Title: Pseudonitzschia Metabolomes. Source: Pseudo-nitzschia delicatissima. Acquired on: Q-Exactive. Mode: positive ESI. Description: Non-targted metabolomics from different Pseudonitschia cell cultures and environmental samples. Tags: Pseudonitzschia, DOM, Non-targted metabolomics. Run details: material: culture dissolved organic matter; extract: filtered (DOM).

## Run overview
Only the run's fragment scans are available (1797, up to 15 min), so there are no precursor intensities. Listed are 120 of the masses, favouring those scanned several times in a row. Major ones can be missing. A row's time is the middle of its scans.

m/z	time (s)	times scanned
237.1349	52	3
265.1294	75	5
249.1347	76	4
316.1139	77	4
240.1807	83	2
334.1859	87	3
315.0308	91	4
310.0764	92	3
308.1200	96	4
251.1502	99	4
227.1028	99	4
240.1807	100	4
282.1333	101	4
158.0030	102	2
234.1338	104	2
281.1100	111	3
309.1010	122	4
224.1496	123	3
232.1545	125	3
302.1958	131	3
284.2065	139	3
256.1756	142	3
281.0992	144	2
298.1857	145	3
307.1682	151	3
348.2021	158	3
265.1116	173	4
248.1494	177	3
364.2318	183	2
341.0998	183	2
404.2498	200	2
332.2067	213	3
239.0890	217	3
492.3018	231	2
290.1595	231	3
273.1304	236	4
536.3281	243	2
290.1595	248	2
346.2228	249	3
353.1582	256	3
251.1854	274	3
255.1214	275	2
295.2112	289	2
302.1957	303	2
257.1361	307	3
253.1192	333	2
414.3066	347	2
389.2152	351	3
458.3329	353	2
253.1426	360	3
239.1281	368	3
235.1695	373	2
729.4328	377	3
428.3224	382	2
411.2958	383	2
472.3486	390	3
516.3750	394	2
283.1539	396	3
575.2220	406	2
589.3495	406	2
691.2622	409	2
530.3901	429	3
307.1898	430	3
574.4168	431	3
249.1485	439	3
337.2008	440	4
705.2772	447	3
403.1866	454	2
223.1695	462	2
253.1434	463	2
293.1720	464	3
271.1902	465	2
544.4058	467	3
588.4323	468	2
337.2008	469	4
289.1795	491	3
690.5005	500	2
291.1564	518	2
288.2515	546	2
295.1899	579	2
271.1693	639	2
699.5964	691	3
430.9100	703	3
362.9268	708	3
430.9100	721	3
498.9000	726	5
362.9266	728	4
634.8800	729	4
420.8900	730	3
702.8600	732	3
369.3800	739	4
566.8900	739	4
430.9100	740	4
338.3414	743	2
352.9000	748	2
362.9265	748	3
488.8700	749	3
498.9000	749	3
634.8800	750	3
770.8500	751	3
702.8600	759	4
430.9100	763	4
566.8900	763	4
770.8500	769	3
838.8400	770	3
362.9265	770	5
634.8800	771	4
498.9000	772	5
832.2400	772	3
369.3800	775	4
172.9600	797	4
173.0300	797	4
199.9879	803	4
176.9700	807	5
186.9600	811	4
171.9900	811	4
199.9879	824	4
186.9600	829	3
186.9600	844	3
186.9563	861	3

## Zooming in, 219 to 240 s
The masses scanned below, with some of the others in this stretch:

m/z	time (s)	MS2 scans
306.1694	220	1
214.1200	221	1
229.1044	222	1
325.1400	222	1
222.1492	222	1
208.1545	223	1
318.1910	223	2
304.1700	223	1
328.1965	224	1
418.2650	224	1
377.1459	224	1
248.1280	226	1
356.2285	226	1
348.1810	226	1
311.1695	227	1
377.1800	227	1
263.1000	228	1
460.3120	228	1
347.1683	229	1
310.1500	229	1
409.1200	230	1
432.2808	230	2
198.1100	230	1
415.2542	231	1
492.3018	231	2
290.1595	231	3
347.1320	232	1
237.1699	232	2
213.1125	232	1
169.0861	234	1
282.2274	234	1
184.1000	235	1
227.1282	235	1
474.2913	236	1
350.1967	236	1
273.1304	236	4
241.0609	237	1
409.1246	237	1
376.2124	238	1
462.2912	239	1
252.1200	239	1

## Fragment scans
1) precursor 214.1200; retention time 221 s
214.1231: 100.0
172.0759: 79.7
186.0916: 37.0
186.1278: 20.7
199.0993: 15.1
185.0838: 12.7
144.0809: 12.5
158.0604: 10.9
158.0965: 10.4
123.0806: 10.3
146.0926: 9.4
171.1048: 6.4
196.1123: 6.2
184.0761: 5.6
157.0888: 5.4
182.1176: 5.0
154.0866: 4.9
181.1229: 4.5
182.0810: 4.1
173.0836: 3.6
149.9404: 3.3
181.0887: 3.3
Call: C14H16NO+; most likely C14H15NO as [M+H]+. No structure assigned.
Annotated peaks: 123.0806 C8H11O+; 144.0809 C10H10N+; 158.0604 C10H8NO+; 158.0965 C11H12N+; 172.0759 C11H10NO+; 184.0761 C12H10NO+; 185.0838 C12H11NO+•; 186.0916 C12H12NO+; 186.1278 C13H16N+; 196.1123 C14H14N+; 199.0993 C13H13NO+•; 214.1231 C14H16NO+ precursor

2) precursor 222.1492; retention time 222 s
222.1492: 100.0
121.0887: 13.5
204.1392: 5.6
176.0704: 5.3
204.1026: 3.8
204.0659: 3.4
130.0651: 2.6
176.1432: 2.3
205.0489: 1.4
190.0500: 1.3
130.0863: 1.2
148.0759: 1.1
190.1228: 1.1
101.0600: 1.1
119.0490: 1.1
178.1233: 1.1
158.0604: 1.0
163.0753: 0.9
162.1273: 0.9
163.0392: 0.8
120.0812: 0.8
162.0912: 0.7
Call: Ion formula C13H20NO2+; adduct and structure open.
Annotated peaks: 101.0600 C5H9O2+; 119.0490 C8H7O+; 120.0812 C8H10N+; 121.0887 C8H11N+•; 130.0863 C6H12NO2+; 148.0759 C9H10NO+; 162.0912 C10H12NO+; 162.1273 C11H16N+; 163.0753 C10H11O2+; 176.1432 C12H18N+; 178.1233 C11H16NO+; 190.1228 C12H16NO+; 204.1392 C13H18NO+; 222.1492 C13H20NO2+ precursor

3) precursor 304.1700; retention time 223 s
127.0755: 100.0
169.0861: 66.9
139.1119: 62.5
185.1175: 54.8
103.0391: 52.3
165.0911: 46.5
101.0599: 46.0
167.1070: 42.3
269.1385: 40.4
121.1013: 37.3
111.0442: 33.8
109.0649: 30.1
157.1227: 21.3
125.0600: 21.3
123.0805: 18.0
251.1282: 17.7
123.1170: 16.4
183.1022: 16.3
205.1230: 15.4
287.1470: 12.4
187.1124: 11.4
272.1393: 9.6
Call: Fragments with one fitting formula: 157.1227 C9H17O2+, 139.1119 C9H15O+, 127.0755 C7H11O2+, 125.0600 C7H9O2+, 123.1170 C9H15+, 123.0805 C8H11O+, 121.1013 C9H13+, 111.0442 C6H7O2+, 109.0649 C7H9O+, 103.0391 C4H7O3+, 101.0599 C5H9O2+.

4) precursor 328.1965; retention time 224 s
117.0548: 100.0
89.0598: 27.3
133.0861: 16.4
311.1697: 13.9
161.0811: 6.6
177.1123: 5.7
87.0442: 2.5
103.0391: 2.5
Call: Likely COC(=O)COCCOCCOCCOCCOCCO (C13H26O8, [M+NH4]+). Class: Carboxylic acids and derivatives.
Chance of each structure for C13H26O8 [M+NH4]+: COC(=O)COCCOCCOCCOCCOCCO: 0.73; not listed: 0.27
Annotated peaks: 89.0598 C4H9O2+ (*CCOCCO); 117.0548 C5H9O3+; 133.0861 C6H13O3+ (*CCOCCOCCO); 161.0811 C7H13O4+; 177.1123 C8H17O4+ (*CCOCCOCCOCCO); 311.1697 C13H27O8+

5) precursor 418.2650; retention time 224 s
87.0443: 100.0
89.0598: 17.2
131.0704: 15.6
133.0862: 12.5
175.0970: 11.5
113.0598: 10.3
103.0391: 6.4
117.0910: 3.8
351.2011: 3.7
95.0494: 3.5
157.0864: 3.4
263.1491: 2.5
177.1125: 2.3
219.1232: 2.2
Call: [M+NH4]+ of C17H36O10; a weak lead is COC(O)COCCOCCOCCOCCOCCOCCOCCO or something close to it.
Chance of each structure for C17H36O10 [M+NH4]+: COC(O)COCCOCCOCCOCCOCCOCCOCCO: 0.17; not listed: 0.83
Annotated peaks: 87.0443 C4H7O2+; 89.0598 C4H9O2+; 103.0391 C4H7O3+; 113.0598 C6H9O2+; 131.0704 C6H11O3+; 133.0862 C6H13O3+; 175.0970 C8H15O4+

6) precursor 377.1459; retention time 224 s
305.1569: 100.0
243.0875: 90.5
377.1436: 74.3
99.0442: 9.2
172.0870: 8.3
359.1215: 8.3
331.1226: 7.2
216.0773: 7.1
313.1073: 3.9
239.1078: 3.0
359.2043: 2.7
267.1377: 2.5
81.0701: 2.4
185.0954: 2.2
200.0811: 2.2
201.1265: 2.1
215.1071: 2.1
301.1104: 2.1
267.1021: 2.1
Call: Fragments with one fitting formula: 172.0870 C10H10N3+, 99.0442 C5H7O2+.

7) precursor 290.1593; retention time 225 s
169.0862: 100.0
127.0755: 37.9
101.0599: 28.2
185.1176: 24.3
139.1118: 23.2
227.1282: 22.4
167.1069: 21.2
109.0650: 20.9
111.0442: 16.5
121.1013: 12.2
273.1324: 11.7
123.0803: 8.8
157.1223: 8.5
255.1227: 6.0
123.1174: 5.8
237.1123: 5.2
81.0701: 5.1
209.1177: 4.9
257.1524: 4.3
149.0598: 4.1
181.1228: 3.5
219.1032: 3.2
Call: Ion formula C13H24NO6+; adduct and structure open.
Annotated peaks: 81.0701 C6H9+; 101.0599 C5H9O2+; 109.0650 C7H9O+; 111.0442 C6H7O2+; 121.1013 C9H13+; 123.0803 C8H11O+; 123.1174 C9H15+; 127.0755 C7H11O2+; 139.1118 C9H15O+; 149.0598 C9H9O2+; 157.1223 C9H17O2+; 167.1069 C10H15O2+; 169.0862 C9H13O3+; 185.1176 C10H17O3+; 209.1177 C12H17O3+; 227.1282 C12H19O4+; 237.1123 C13H17O4+; 255.1227 C13H19O5+

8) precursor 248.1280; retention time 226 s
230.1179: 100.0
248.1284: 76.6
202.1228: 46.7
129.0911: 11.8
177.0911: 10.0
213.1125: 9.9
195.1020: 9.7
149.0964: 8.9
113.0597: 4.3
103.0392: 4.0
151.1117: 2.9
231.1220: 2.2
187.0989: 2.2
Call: C14H18NO3+; most likely C14H17NO3 as [M+H]+. No structure assigned.
Annotated peaks: 113.0597 C6H9O2+; 129.0911 C7H13O2+; 149.0964 C10H13O+; 177.0911 C11H13O2+; 195.1020 C11H15O3+; 202.1228 C13H16NO+; 230.1179 C14H16NO2+; 248.1284 C14H18NO3+ precursor

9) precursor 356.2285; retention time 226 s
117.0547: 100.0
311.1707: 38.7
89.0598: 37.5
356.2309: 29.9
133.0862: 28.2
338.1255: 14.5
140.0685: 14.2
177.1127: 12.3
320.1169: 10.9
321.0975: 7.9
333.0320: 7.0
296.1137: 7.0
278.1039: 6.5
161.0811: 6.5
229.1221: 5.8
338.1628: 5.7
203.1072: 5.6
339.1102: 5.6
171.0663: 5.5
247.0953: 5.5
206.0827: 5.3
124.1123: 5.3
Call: C15H34NO8+; most likely C15H30O8 as [M+NH4]+. No structure assigned.
Annotated peaks: 89.0598 C4H9O2+; 117.0547 C5H9O3+; 133.0862 C6H13O3+; 161.0811 C7H13O4+; 171.0663 C8H11O4+; 177.1127 C8H17O4+; 311.1707 C13H27O8+; 356.2309 C15H34NO8+ precursor

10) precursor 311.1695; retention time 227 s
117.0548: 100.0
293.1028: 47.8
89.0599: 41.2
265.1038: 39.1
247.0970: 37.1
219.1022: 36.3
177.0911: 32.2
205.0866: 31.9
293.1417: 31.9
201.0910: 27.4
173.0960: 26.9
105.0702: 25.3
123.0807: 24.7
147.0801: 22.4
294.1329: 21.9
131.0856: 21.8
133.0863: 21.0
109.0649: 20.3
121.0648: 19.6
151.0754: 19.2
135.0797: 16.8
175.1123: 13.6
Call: Appears at about the same time as scan 4, and together they fit one molecule, C13H26O8, as [M+NH4]+ there and [M+H]+ here. That would make the ion C13H27O8+.
Chance of each structure for C13H26O8 [M+H]+: COC(=O)COCCOCCOCCOCCOCCO: 0.19; not listed: 0.81
Annotated peaks: 89.0599 C4H9O2+; 105.0702 C8H9+; 109.0649 C7H9O+; 117.0548 C5H9O3+; 121.0648 C8H9O+; 123.0807 C8H11O+; 131.0856 C10H11+; 133.0863 C6H13O3+; 135.0797 C9H11O+; 147.0801 C10H11O+; 151.0754 C9H11O2+; 175.1123 C12H15O+; 177.0911 C11H13O2+

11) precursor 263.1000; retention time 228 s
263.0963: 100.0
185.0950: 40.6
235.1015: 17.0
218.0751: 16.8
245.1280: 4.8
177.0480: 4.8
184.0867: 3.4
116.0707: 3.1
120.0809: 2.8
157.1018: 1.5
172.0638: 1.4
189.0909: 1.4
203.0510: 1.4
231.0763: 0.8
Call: Fragments with one fitting formula: 120.0809 C8H10N+, 116.0707 C5H10NO2+.

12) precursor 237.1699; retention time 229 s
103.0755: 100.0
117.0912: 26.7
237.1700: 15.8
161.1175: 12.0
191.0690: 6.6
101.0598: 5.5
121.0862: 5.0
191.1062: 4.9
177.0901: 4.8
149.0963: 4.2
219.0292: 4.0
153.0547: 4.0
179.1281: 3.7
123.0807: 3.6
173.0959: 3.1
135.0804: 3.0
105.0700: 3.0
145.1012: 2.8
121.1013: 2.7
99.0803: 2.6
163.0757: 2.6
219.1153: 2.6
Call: C11H25O5+; most likely C11H24O5 as [M+H]+. No structure assigned. Class: Organooxygen compounds.
Annotated peaks: 101.0598 C5H9O2+; 103.0755 C5H11O2+; 117.0912 C6H13O2+; 121.0862 C5H13O3+; 149.0963 C10H13O+; 161.1175 C8H17O3+; 237.1700 C11H25O5+ precursor

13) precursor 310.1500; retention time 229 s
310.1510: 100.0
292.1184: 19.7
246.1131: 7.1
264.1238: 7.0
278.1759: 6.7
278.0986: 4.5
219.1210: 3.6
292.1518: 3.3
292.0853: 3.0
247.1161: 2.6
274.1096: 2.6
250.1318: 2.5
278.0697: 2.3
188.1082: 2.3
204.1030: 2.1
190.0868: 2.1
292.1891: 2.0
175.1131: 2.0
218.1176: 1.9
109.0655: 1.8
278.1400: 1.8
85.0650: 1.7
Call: Fragments with one fitting formula: 109.0655 C7H9O+, 85.0650 C5H9O+.

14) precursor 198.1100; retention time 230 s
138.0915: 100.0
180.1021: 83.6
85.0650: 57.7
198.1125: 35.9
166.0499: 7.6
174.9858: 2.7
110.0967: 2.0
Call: C10H16NO3+; most likely C10H15NO3 as [M+H]+. No structure assigned.
Annotated peaks: 85.0650 C5H9O+; 138.0915 C8H12NO+; 180.1021 C10H14NO2+; 198.1125 C10H16NO3+ precursor

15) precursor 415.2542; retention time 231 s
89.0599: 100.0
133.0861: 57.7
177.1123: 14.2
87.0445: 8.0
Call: Nonaethylene glycol, OCCOCCOCCOCCOCCOCCOCCOCCOCCO; C18H38O10, [M+H]+. No standard was run.
Chance of each structure for C18H38O10 [M+H]+: Nonaethylene glycol, OCCOCCOCCOCCOCCOCCOCCOCCOCCO: 0.92; not listed: 0.08
Annotated peaks: 87.0445 C4H7O2+; 89.0599 C4H9O2+ (*CCOCCO); 133.0861 C6H13O3+ (*CCOCCOCCO); 177.1123 C8H17O4+ (*CCOCCOCCOCCO)

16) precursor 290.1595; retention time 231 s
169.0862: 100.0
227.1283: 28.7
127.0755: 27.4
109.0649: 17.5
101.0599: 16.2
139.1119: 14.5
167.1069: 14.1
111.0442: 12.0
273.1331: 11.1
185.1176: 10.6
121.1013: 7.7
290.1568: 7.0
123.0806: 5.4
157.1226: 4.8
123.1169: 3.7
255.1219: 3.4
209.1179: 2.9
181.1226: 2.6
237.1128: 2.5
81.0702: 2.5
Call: Ion formula C13H24NO6+; adduct and structure open.
Annotated peaks: 101.0599 C5H9O2+; 109.0649 C7H9O+; 111.0442 C6H7O2+; 121.1013 C9H13+; 123.0806 C8H11O+; 127.0755 C7H11O2+; 139.1119 C9H15O+; 157.1226 C9H17O2+; 167.1069 C10H15O2+; 169.0862 C9H13O3+; 185.1176 C10H17O3+; 227.1283 C12H19O4+; 273.1331 C13H21O6+; 290.1568 C13H24NO6+ precursor

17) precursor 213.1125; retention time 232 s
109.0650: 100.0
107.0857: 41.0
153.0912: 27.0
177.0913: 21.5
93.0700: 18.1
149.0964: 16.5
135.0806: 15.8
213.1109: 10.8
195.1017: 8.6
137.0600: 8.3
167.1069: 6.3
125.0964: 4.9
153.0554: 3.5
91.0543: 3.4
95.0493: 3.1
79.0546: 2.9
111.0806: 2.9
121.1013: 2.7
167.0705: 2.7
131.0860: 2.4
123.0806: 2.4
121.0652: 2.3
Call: Ion formula C11H17O4+; adduct and structure open.
Annotated peaks: 93.0700 C7H9+; 107.0857 C8H11+; 109.0650 C7H9O+; 125.0964 C8H13O+; 135.0806 C9H11O+; 137.0600 C8H9O2+; 149.0964 C10H13O+; 153.0912 C9H13O2+; 167.1069 C10H15O2+; 177.0913 C11H13O2+; 195.1017 C11H15O3+; 213.1109 C11H17O4+ precursor

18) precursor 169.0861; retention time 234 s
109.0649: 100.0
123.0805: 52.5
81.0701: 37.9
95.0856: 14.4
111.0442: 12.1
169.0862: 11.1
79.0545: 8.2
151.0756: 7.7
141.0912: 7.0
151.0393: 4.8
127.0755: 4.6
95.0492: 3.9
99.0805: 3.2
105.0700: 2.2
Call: Ion formula C9H13O3+; adduct and structure open.
Annotated peaks: 79.0545 C6H7+; 81.0701 C6H9+; 95.0856 C7H11+; 109.0649 C7H9O+; 111.0442 C6H7O2+; 123.0805 C8H11O+; 127.0755 C7H11O2+; 141.0912 C8H13O2+; 151.0756 C9H11O2+; 169.0862 C9H13O3+ precursor

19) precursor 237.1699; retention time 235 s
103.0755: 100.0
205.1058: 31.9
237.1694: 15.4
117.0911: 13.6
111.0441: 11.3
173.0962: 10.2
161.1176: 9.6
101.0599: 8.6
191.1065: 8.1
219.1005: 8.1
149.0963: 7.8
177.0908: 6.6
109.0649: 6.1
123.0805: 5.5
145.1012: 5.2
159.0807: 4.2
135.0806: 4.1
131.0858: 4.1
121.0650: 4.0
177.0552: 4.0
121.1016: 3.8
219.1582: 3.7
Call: C11H25O5+; most likely C11H24O5 as [M+H]+. No structure assigned.
Annotated peaks: 101.0599 C5H9O2+; 103.0755 C5H11O2+; 109.0649 C7H9O+; 111.0441 C6H7O2+; 117.0911 C6H13O2+; 121.0650 C8H9O+; 123.0805 C8H11O+; 135.0806 C9H11O+; 149.0963 C10H13O+; 161.1176 C8H17O3+; 237.1694 C11H25O5+ precursor

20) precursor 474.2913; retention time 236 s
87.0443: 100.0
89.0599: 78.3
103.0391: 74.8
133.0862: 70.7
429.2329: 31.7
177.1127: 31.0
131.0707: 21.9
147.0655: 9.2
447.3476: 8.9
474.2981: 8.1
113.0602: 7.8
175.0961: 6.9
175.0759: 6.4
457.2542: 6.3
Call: C20H44NO11+; most likely C20H40O11 as [M+NH4]+. No structure assigned.
Chance of each structure for C20H40O11 [M+NH4]+: CCOC(=O)COCCOCCOCCOCCOCCOCCOCCOCCO (in silico): 0.19; not listed: 0.81
Annotated peaks: 87.0443 C4H7O2+; 89.0599 C4H9O2+; 103.0391 C4H7O3+; 113.0602 C6H9O2+; 131.0707 C6H11O3+; 133.0862 C6H13O3+; 147.0655 C6H11O4+; 175.0759 C11H11O2+; 175.0961 C8H15O4+; 177.1127 C8H17O4+; 429.2329 C18H37O11+

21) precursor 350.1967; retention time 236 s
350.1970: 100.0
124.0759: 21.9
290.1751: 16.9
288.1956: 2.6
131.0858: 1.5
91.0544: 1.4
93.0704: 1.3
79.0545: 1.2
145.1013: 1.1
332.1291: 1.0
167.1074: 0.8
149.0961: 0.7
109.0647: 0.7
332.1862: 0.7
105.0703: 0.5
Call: Ion formula probably C19H28NO5+.
Annotated peaks: 79.0545 C6H7+; 91.0544 C7H7+; 93.0704 C7H9+; 124.0759 C7H10NO+; 131.0858 C10H11+; 145.1013 C11H13+; 288.1956 C18H26NO2+; 290.1751 C17H24NO3+; 350.1970 C19H28NO5+ precursor

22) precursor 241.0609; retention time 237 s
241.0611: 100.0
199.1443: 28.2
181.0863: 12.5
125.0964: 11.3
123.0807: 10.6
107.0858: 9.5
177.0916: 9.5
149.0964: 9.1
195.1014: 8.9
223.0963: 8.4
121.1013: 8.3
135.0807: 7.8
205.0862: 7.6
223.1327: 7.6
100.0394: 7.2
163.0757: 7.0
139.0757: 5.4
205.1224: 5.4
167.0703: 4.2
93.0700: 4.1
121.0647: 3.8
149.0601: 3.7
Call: Fragments with one fitting formula: 149.0964 C10H13O+, 135.0807 C9H11O+, 125.0964 C8H13O+, 123.0807 C8H11O+, 121.1013 C9H13+, 121.0647 C8H9O+, 107.0858 C8H11+, 100.0394 C4H6NO2+, 93.0700 C7H9+.

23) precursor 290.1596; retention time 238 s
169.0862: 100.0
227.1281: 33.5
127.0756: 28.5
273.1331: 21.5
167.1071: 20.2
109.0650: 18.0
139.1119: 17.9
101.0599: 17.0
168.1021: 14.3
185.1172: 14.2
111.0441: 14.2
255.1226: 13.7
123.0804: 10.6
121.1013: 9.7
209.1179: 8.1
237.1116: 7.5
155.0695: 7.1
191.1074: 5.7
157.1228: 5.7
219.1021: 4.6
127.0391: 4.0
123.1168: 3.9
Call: C13H24NO6+; most likely C13H20O6 as [M+NH4]+. No structure assigned.
Chance of each structure for C13H20O6 [M+NH4]+: 6,8-dioxotridecanedioic acid, O=C(O)CCCCC(=O)CC(=O)CCCCC(=O)O: 0.05; CCC1CC(=O)OC(C)CC(=O)OC(C)CC(=O)O1: 0.03; CC(C)(CC(=O)CC(=O)CC(C)(C)C(=O)O)C(=O)O (in silico): 0.03; not listed: 0.89
Annotated peaks: 101.0599 C5H9O2+; 109.0650 C7H9O+; 111.0441 C6H7O2+; 121.1013 C9H13+; 123.0804 C8H11O+; 127.0391 C6H7O3+; 127.0756 C7H11O2+; 139.1119 C9H15O+; 155.0695 C8H11O3+; 157.1228 C9H17O2+; 167.1071 C10H15O2+; 168.1021 C9H14NO2+; 169.0862 C9H13O3+; 185.1172 C10H17O3+; 191.1074 C12H15O2+; 209.1179 C12H17O3+; 219.1021 C13H15O3+; 227.1281 C12H19O4+; 237.1116 C13H17O4+; 255.1226 C13H19O5+; 273.1331 C13H21O6+

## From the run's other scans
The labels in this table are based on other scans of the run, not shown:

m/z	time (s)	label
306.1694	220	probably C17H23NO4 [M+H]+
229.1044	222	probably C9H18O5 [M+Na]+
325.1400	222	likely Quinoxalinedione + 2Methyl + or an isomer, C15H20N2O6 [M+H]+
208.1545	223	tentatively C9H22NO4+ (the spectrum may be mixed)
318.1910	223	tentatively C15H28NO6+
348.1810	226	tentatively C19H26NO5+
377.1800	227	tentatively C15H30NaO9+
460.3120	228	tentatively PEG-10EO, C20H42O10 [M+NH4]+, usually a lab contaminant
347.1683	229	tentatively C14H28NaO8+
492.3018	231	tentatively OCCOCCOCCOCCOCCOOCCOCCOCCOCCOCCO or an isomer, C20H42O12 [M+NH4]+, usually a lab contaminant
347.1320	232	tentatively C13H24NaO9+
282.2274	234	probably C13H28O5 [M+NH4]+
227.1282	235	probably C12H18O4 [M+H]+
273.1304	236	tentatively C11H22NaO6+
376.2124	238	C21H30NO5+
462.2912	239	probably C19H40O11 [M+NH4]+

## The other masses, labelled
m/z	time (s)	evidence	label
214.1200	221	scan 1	probably C14H15NO [M+H]+
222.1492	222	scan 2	C13H20NO2+
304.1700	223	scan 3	unassigned
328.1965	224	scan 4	likely COC(=O)COCCOCCOCCOCCOCCO, C13H26O8 [M+NH4]+, usually a lab contaminant
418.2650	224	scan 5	tentatively COC(O)COCCOCCOCCOCCOCCOCCOCCO or an isomer, C17H36O10 [M+NH4]+, usually a lab contaminant
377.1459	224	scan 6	unassigned
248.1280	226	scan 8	probably C14H17NO3 [M+H]+
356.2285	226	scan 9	probably C15H30O8 [M+NH4]+
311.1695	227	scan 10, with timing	probably [M+H]+ of the molecule that gives 328.1965 (likely COC(=O)COCCOCCOCCOCCOCCO), usually a lab contaminant
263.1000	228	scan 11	unassigned
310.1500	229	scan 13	unassigned
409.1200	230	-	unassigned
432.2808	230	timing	probably [M+NH4]+ of the molecule that gives 415.2542 (Nonaethylene glycol), usually a lab contaminant
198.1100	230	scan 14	probably C10H15NO3 [M+H]+
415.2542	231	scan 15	Nonaethylene glycol, C18H38O10 [M+H]+, usually a lab contaminant
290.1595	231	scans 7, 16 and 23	probably C13H20O6 [M+NH4]+
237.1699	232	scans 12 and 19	probably C11H24O5 [M+H]+
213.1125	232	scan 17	C11H17O4+
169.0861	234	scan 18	C9H13O3+
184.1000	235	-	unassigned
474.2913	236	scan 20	probably C20H40O11 [M+NH4]+, in a PEG-type series, so probably a contaminant
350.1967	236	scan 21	tentatively C19H28NO5+
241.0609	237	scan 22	unassigned
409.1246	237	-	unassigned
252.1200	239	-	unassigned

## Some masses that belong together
- At 224 s, 2 masses probably come from one molecule, likely COC(=O)COCCOCCOCCOCCOCCO (C13H26O8), usually a lab contaminant: 328.1965 [M+NH4]+ and 311.1695 [M+H]+.
- At 231 s, 2 masses probably come from one molecule, Nonaethylene glycol (C18H38O10), usually a lab contaminant: 415.2542 [M+H]+ and 432.2808 [M+NH4]+.